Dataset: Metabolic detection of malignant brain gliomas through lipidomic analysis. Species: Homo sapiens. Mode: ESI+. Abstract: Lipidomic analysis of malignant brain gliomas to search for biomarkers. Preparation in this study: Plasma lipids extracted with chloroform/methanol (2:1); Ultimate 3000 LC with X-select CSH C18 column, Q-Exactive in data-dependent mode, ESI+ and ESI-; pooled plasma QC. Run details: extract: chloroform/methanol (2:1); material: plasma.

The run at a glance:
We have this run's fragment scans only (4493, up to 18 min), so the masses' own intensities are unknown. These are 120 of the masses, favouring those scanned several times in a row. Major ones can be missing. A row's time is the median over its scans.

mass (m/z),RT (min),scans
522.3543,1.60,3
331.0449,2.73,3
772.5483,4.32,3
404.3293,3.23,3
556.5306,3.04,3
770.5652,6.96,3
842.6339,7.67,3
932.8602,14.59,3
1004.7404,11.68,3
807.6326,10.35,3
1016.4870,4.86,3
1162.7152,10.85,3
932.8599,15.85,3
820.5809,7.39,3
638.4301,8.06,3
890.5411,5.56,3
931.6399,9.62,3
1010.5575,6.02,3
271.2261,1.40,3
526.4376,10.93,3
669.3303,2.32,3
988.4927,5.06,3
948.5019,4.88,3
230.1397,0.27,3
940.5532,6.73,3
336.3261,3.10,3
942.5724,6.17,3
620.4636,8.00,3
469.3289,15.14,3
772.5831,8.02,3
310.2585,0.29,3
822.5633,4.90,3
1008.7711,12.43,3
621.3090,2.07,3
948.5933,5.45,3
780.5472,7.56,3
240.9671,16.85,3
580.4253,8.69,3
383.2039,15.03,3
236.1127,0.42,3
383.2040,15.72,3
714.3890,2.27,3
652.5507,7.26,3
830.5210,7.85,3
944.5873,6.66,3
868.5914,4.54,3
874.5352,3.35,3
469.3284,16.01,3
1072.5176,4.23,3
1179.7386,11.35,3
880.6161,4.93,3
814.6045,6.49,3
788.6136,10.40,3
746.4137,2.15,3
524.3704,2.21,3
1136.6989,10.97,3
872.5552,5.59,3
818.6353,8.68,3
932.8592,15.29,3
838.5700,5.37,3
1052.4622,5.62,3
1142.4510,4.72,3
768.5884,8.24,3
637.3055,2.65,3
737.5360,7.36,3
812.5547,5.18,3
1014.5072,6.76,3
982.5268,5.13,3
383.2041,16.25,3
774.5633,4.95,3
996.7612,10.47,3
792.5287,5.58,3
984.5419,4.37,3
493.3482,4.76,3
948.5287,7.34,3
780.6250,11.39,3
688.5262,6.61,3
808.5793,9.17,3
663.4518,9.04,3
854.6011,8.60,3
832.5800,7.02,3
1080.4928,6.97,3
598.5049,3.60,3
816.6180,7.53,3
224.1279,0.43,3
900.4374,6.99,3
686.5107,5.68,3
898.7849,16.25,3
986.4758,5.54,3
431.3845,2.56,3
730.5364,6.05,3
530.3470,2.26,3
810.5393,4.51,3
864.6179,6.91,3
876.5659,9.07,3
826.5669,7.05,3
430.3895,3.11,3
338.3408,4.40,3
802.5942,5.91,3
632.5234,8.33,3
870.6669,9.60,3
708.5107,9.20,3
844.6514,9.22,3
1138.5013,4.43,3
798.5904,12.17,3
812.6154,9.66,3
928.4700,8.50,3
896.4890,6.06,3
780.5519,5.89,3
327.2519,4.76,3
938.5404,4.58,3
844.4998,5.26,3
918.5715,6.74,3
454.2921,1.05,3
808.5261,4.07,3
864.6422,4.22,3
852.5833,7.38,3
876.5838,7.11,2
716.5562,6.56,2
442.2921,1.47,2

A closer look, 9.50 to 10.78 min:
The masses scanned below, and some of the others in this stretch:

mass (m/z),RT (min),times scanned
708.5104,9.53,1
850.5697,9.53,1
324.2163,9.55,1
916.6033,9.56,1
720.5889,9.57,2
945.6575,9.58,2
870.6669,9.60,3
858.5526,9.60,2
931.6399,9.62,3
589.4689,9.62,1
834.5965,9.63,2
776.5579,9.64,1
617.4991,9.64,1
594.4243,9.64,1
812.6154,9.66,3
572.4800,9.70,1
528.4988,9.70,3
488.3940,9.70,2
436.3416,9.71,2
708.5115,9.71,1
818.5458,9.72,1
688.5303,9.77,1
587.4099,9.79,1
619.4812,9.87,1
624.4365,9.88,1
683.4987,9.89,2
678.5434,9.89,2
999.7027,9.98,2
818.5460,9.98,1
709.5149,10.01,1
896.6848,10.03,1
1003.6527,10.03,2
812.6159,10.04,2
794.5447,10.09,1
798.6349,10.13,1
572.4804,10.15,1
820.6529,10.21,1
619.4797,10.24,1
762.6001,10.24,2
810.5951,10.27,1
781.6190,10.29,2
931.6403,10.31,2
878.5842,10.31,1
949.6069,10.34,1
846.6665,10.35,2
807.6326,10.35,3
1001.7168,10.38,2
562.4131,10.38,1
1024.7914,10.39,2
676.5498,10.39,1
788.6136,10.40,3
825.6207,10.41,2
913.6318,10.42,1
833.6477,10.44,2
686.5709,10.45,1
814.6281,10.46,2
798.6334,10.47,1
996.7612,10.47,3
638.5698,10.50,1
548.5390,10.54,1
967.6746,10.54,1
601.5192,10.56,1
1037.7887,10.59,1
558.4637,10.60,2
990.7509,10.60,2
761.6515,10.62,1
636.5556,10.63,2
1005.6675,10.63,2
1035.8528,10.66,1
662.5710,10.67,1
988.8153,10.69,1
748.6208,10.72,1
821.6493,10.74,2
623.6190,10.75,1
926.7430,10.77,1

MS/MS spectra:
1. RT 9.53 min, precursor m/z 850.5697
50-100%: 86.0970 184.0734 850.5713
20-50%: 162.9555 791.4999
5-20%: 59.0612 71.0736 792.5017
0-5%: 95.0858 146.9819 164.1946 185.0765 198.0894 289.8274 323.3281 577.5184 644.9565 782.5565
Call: Probably PC 38:3, C46H86NO8P, as [M+K]+. This ion alone may not settle the call.
Peaks:
  850.5713 = C46H86KNO8P+ (precursor)
  791.4999 = C43H77KO8P+ (C3H9N lost)
  577.5184 = C37H69O4+
  162.9555 = C2H5KO4P+
  95.0858 = C7H11+
  86.0970 = C5H12N+

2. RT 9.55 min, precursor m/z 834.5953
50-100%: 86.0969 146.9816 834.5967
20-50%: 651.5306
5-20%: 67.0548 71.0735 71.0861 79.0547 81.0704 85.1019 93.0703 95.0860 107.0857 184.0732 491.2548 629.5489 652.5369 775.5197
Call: Ion C46H86NNaO8P+, likely [M+Na]+ of C46H86NO8P; structure open. Class: Glycerophospholipids.
Peaks:
  834.5967 = C46H86NNaO8P+ (precursor)
  491.2548 = C25H41NaO6P+
  146.9816 = C2H5NaO4P+
  107.0857 = C8H11+
  95.0860 = C7H11+
  93.0703 = C7H9+
  86.0969 = C5H12N+
  85.1019 = C6H13+
  81.0704 = C6H9+
  79.0547 = C6H7+
  71.0861 = C5H11+
  67.0548 = C5H7+

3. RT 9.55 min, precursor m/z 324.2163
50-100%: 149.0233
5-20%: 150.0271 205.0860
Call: Tentatively 2-O-(3-methylbutyl) 1-O-pentyl benzene-1,2-dicarboxylate, CCCCCOC(=O)c1ccccc1C(=O)OCCC(C)C or a related isomer (C18H26O4, [M+NH4]+). Class: Benzene and substituted derivatives.
Peaks:
  149.0233 = C8H5O3+

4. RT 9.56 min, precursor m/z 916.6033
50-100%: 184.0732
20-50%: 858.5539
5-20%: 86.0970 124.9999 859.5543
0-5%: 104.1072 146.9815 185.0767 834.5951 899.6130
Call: Best ion formula, uncertain: C52H87NO10P+.
Peaks:
  184.0732 = C5H15NO4P+
  124.9999 = C2H6O4P+
  86.0970 = C5H12N+

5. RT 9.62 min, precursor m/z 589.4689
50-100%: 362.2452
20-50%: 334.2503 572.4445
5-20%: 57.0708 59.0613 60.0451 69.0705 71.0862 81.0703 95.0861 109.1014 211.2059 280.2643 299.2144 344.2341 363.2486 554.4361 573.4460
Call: Formula candidates: C34H61N4O4+, score 0.44. Mass differences fit NH3 to 572.4445. Small ions: 109.1014 C8H13+, 95.0861 C7H11+, 81.0703 C6H9+, 71.0862 C5H11+, 69.0705 C5H9+, 60.0451 C2H6NO+, 59.0613 C2H7N2+, 57.0708 C4H9+.

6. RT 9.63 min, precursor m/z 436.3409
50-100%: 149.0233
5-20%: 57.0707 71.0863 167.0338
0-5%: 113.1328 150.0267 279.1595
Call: Ion C26H46NO4+, likely [M+NH4]+ of C26H42O4; structure open. Class: Benzene and substituted derivatives.
Peaks:
  279.1595 = C16H23O4+
  167.0338 = C8H7O4+
  149.0233 = C8H5O3+
  71.0863 = C5H11+
  57.0707 = C4H9+
Ranked candidates for C26H42O4 [M+NH4]+:
  Dinonyl phthalate, CCCCCCCCCOC(=O)c1ccccc1C(=O)OCCCCCCCCC, p=11%
  Octyl decyl phthalate, CCCCCCCCCCOC(=O)c1ccccc1C(=O)OCCCCCCCC, p=5%
  1-O-heptyl 2-O-undecyl benzene-1,2-dicarboxylate, CCCCCCCCCCCOC(=O)c1ccccc1C(=O)OCCCCCCC, p=4%
  bis(2-ethylheptyl) benzene-1,2-dicarboxylate, CCCCCC(CC)COC(=O)c1ccccc1C(=O)OCC(CC)CCCCC, p=3%
  something else, p=77%

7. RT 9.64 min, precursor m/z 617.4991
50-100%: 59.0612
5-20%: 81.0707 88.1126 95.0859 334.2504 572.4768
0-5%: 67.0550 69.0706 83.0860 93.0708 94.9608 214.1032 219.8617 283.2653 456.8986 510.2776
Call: Small ions: 95.0859 C7H11+, 88.1126 C5H14N+, 81.0707 C6H9+, 59.0612 C2H7N2+.

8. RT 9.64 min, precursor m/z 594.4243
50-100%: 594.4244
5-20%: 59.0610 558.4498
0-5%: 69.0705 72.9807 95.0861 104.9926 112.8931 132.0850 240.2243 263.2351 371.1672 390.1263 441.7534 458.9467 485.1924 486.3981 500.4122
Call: Mass differences fit HCl to 558.4498. Small ions: 95.0861 C7H11+, 69.0705 C5H9+, 59.0610 C2H7N2+.

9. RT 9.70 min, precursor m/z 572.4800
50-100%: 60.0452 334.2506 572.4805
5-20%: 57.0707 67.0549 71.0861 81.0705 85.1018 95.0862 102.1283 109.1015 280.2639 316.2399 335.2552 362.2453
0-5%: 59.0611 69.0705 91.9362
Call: Formula candidates: C33H67NO4P+, score 0.08. Small ions: 109.1015 C8H13+, 102.1283 C6H16N+, 95.0862 C7H11+, 85.1018 C6H13+, 81.0705 C6H9+, 71.0861 C5H11+, 67.0549 C5H7+, 60.0452 C2H6NO+, 57.0707 C4H9+.

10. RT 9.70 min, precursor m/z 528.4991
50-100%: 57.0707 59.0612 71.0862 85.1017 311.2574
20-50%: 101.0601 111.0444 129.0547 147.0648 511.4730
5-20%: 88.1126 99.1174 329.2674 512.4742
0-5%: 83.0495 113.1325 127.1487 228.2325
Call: Ion C32H66NO4+, likely [M+NH4]+ of C32H62O4; structure open. Class: Fatty Acyls.
Peaks:
  511.4730 = C32H63O4+ (NH3 lost)
  147.0648 = C6H11O4+
  129.0547 = C6H9O3+
  127.1487 = C9H19+
  113.1325 = C8H17+
  111.0444 = C6H7O2+
  101.0601 = C5H9O2+
  99.1174 = C7H15+
  85.1017 = C6H13+
  83.0495 = C5H7O+
  71.0862 = C5H11+
  57.0707 = C4H9+
Ranked candidates for C32H62O4 [M+NH4]+:
  bis(11-methyldodecyl) hexanedioate, CC(C)CCCCCCCCCCOC(=O)CCCCC(=O)OCCCCCCCCCCC(C)C, p=16%
  ditridecyl hexanedioate, CCCCCCCCCCCCCOC(=O)CCCCC(=O)OCCCCCCCCCCCCC, p=12%
  something else, p=72%

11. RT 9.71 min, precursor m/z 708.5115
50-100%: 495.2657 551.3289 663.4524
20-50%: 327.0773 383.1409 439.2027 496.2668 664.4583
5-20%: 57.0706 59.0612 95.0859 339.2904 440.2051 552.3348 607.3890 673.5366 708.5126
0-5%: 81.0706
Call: Small ions: 95.0859 C7H11+, 59.0612 C2H7N2+, 57.0706 C4H9+.

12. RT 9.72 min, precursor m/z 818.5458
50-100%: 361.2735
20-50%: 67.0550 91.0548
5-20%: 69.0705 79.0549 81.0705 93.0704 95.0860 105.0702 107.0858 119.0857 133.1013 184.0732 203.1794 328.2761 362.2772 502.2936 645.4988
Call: Small ions: 133.1013 C10H13+, 119.0857 C9H11+, 107.0858 C8H11+, 105.0702 C8H9+, 95.0860 C7H11+, 93.0704 C7H9+, 91.0548 C7H7+, 81.0705 C6H9+, 79.0549 C6H7+, 69.0705 C5H9+, 67.0550 C5H7+.

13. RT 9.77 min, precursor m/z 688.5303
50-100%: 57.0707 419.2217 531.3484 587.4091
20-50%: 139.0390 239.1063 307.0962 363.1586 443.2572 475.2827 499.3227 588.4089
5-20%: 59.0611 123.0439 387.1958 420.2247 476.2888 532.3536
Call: Small ions: 59.0611 C2H7N2+, 57.0707 C4H9+.

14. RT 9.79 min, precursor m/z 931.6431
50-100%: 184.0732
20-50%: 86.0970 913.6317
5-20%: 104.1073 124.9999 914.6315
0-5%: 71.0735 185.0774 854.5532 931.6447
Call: Small ions: 104.1073 C5H14NO+, 86.0970 C5H12N+.

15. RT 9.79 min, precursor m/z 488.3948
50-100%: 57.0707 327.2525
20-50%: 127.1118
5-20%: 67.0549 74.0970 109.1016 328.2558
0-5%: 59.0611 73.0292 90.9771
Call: Best ion formula, uncertain: C27H54NO6+.
Peaks:
  327.2525 = C19H35O4+
  127.1118 = C8H15O+
  109.1016 = C8H13+
  67.0549 = C5H7+
  57.0707 = C4H9+

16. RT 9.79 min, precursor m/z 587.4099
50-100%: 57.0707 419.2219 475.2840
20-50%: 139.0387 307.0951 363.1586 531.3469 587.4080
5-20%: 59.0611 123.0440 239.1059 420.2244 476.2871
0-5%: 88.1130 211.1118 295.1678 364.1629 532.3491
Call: Small ions: 59.0611 C2H7N2+, 57.0707 C4H9+.

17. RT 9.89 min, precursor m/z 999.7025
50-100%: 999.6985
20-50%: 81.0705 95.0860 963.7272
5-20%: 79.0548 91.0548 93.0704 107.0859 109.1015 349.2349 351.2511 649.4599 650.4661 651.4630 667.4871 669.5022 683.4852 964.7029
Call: Mass differences fit HCl to 963.7272. Small ions: 109.1015 C8H13+, 107.0859 C8H11+, 95.0860 C7H11+, 93.0704 C7H9+, 91.0548 C7H7+, 81.0705 C6H9+, 79.0548 C6H7+.

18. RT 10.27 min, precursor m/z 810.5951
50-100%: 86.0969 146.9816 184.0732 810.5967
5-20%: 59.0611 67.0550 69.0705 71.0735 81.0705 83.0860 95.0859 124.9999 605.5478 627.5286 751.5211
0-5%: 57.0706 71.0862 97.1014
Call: Formula only (level 4): ion C44H86NNaO8P+; adduct uncertain.
Peaks:
  810.5967 = C44H86NNaO8P+ (precursor)
  605.5478 = C37H74NaO4+
  146.9816 = C2H5NaO4P+
  97.1014 = C7H13+
  95.0859 = C7H11+
  86.0969 = C5H12N+
  83.0860 = C6H11+
  81.0705 = C6H9+
  71.0862 = C5H11+
  69.0705 = C5H9+
  67.0550 = C5H7+
  57.0706 = C4H9+

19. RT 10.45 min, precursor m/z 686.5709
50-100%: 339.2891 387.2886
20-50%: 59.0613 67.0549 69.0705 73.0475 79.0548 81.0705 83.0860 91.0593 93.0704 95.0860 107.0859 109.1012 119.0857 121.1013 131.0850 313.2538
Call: Lipid: DG 18:1_22:5 (C43H72O5, [M+NH4]+).
Peaks:
  387.2886 = C25H39O3+
  339.2891 = C21H39O3+
  313.2538 = C22H33O+
  131.0850 = C10H11+
  121.1013 = C9H13+
  119.0857 = C9H11+
  109.1012 = C8H13+
  107.0859 = C8H11+
  95.0860 = C7H11+
  93.0704 = C7H9+
  83.0860 = C6H11+
  81.0705 = C6H9+
  79.0548 = C6H7+
  69.0705 = C5H9+
  67.0549 = C5H7+

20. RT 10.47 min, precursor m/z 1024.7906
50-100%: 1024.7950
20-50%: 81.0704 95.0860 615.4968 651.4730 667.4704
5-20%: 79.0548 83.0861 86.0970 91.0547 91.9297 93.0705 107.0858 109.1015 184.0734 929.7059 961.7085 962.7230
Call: Small ions: 109.1015 C8H13+, 107.0858 C8H11+, 95.0860 C7H11+, 93.0705 C7H9+, 91.0547 C7H7+, 86.0970 C5H12N+, 83.0861 C6H11+, 81.0704 C6H9+, 79.0548 C6H7+.

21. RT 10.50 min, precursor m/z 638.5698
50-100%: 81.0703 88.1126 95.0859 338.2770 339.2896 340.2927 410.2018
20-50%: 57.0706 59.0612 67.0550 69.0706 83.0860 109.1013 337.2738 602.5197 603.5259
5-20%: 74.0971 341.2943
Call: The ion is C39H76NO5+. Class: Glycerolipids.
Peaks:
  339.2896 = C21H39O3+
  337.2738 = C21H37O3+
  109.1013 = C8H13+
  95.0859 = C7H11+
  83.0860 = C6H11+
  81.0703 = C6H9+
  69.0706 = C5H9+
  67.0550 = C5H7+
  57.0706 = C4H9+

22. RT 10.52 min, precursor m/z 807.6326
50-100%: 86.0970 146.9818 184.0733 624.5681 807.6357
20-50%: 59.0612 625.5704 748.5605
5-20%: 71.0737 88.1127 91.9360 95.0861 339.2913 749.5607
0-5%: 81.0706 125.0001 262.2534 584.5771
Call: The ion is C45H89N2NaO6P+. Class: Sphingolipids.
Peaks:
  807.6357 = C45H89N2NaO6P+ (precursor)
  749.5607 = C41H79N2NaO6P+ (C4H10 lost)
  748.5605 = C42H80NNaO6P+ (C3H9N lost)
  262.2534 = C18H32N+
  146.9818 = C2H5NaO4P+
  95.0861 = C7H11+
  88.1127 = C5H14N+
  86.0970 = C5H12N+
  81.0706 = C6H9+
  59.0612 = C2H7N2+

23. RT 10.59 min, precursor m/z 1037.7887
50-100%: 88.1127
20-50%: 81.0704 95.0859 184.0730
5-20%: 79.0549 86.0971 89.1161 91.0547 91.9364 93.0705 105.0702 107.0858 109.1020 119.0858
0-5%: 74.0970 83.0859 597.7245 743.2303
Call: Small ions: 119.0858 C9H11+, 109.1020 C8H13+, 107.0858 C8H11+, 105.0702 C8H9+, 95.0859 C7H11+, 93.0705 C7H9+, 91.0547 C7H7+, 88.1127 C5H14N+, 86.0971 C5H12N+, 81.0704 C6H9+, 79.0549 C6H7+.

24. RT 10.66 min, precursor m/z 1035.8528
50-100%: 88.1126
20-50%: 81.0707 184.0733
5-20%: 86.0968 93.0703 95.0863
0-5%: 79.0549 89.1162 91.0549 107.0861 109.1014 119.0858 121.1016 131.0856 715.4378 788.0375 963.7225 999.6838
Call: Small ions: 95.0863 C7H11+, 93.0703 C7H9+, 88.1126 C5H14N+, 86.0968 C5H12N+, 81.0707 C6H9+.

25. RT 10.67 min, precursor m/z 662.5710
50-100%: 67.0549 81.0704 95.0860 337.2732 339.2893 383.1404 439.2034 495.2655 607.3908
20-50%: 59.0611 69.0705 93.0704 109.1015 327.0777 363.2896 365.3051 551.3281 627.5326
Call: DG 38:4, C41H72O5, [M+NH4]+; diacylglycerol by its class-specific fragments.
Peaks:
  365.3051 = C23H41O3+
  363.2896 = C23H39O3+
  339.2893 = C21H39O3+
  337.2732 = C21H37O3+
  109.1015 = C8H13+
  95.0860 = C7H11+
  93.0704 = C7H9+
  81.0704 = C6H9+
  69.0705 = C5H9+
  67.0549 = C5H7+

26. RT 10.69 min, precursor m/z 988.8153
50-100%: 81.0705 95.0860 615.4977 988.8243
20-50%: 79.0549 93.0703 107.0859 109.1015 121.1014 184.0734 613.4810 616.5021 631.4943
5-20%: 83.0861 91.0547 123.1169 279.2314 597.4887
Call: Small ions: 123.1169 C9H15+, 121.1014 C9H13+, 109.1015 C8H13+, 107.0859 C8H11+, 95.0860 C7H11+, 93.0703 C7H9+, 91.0547 C7H7+, 83.0861 C6H11+, 81.0705 C6H9+, 79.0549 C6H7+.

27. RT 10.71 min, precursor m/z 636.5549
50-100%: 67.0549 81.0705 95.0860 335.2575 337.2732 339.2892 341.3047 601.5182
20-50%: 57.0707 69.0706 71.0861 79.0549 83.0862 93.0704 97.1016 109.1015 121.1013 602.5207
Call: DG 36:3, C39H70O5, [M+NH4]+; diacylglycerol by its class-specific fragments.
Peaks:
  601.5182 = C39H69O4+ (H2O + NH3 lost)
  341.3047 = C21H41O3+
  339.2892 = C21H39O3+
  337.2732 = C21H37O3+
  335.2575 = C21H35O3+
  121.1013 = C9H13+
  109.1015 = C8H13+
  97.1016 = C7H13+
  95.0860 = C7H11+
  93.0704 = C7H9+
  83.0862 = C6H11+
  81.0705 = C6H9+
  79.0549 = C6H7+
  71.0861 = C5H11+
  69.0706 = C5H9+
  67.0549 = C5H7+
  57.0707 = C4H9+

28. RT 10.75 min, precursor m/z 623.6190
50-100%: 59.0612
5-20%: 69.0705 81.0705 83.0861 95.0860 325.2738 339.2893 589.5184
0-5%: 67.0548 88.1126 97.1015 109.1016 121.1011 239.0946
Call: Small ions: 95.0860 C7H11+, 83.0861 C6H11+, 81.0705 C6H9+, 69.0705 C5H9+, 59.0612 C2H7N2+.

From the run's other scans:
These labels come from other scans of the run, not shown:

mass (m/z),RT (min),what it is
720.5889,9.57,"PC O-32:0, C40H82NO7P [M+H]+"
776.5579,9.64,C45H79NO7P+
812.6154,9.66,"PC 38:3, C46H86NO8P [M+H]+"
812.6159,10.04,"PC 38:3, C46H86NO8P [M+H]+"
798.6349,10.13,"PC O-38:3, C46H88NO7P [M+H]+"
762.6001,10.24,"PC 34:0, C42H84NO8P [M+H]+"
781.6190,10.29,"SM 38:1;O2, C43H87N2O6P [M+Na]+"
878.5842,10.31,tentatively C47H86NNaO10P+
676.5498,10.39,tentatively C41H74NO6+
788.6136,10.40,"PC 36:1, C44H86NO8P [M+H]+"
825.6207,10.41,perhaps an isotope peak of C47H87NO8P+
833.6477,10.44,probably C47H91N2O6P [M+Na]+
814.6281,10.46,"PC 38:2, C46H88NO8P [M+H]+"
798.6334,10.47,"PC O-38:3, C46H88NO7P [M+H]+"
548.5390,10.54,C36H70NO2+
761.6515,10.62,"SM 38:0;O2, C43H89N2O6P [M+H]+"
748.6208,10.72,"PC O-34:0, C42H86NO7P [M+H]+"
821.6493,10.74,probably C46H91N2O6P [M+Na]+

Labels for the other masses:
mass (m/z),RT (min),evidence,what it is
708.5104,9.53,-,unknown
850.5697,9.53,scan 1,"likely PC 38:3, C46H86NO8P [M+K]+"
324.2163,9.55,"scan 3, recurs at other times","tentatively 2-O-(3-methylbutyl) 1-O-pentyl benzene-1,2-dicarboxylate or an isomer, C18H26O4 [M+NH4]+, usually a lab contaminant (perhaps background, or a peak's tail)"
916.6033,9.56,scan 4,tentatively C52H87NO10P+
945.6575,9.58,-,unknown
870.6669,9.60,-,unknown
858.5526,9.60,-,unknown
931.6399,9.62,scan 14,unknown
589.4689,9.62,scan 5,unknown
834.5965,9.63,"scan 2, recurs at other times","probably C46H86NO8P [M+Na]+ (perhaps background, or a peak's tail)"
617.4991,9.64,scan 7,unknown
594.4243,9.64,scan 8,unknown
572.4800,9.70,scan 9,unknown
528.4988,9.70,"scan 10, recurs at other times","probably C32H62O4 [M+NH4]+ (perhaps background, or a peak's tail)"
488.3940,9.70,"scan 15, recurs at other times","tentatively C27H54NO6+ (perhaps background, or a peak's tail)"
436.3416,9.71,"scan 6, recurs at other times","probably C26H42O4 [M+NH4]+ (perhaps background, or a peak's tail)"
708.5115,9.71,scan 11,unknown
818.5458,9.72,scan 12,unknown
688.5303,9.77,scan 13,unknown
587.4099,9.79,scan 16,unknown
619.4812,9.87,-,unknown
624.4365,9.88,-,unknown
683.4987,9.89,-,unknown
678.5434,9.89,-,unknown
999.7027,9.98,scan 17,unknown
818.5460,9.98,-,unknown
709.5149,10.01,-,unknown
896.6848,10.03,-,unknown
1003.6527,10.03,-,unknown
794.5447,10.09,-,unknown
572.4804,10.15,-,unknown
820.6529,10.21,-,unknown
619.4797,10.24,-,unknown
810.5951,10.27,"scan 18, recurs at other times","C44H86NNaO8P+ (perhaps background, or a peak's tail)"
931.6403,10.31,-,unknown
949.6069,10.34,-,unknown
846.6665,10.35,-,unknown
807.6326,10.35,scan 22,C45H89N2NaO6P+
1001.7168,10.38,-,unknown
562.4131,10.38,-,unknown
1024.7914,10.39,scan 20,unknown
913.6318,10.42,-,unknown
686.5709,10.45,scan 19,"DG 18:1_22:5, C43H72O5 [M+NH4]+"
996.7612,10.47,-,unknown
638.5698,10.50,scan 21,C39H76NO5+
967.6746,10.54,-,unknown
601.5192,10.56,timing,probably [M+H-H2O]+ of the molecule that gives 636.5556 (DG 36:3)
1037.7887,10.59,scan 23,unknown
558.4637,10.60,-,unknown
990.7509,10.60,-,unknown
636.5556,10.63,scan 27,"DG 36:3, C39H70O5 [M+NH4]+"
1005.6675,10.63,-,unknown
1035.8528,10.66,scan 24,unknown
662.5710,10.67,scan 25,"DG 38:4, C41H72O5 [M+NH4]+"
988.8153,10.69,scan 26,unknown
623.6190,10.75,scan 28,unknown
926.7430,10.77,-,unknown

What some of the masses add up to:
- At 10.63 min, 2 masses probably come from one molecule, DG 36:3 (C39H70O5): 636.5556 [M+NH4]+ and 601.5192 [M+H-H2O]+.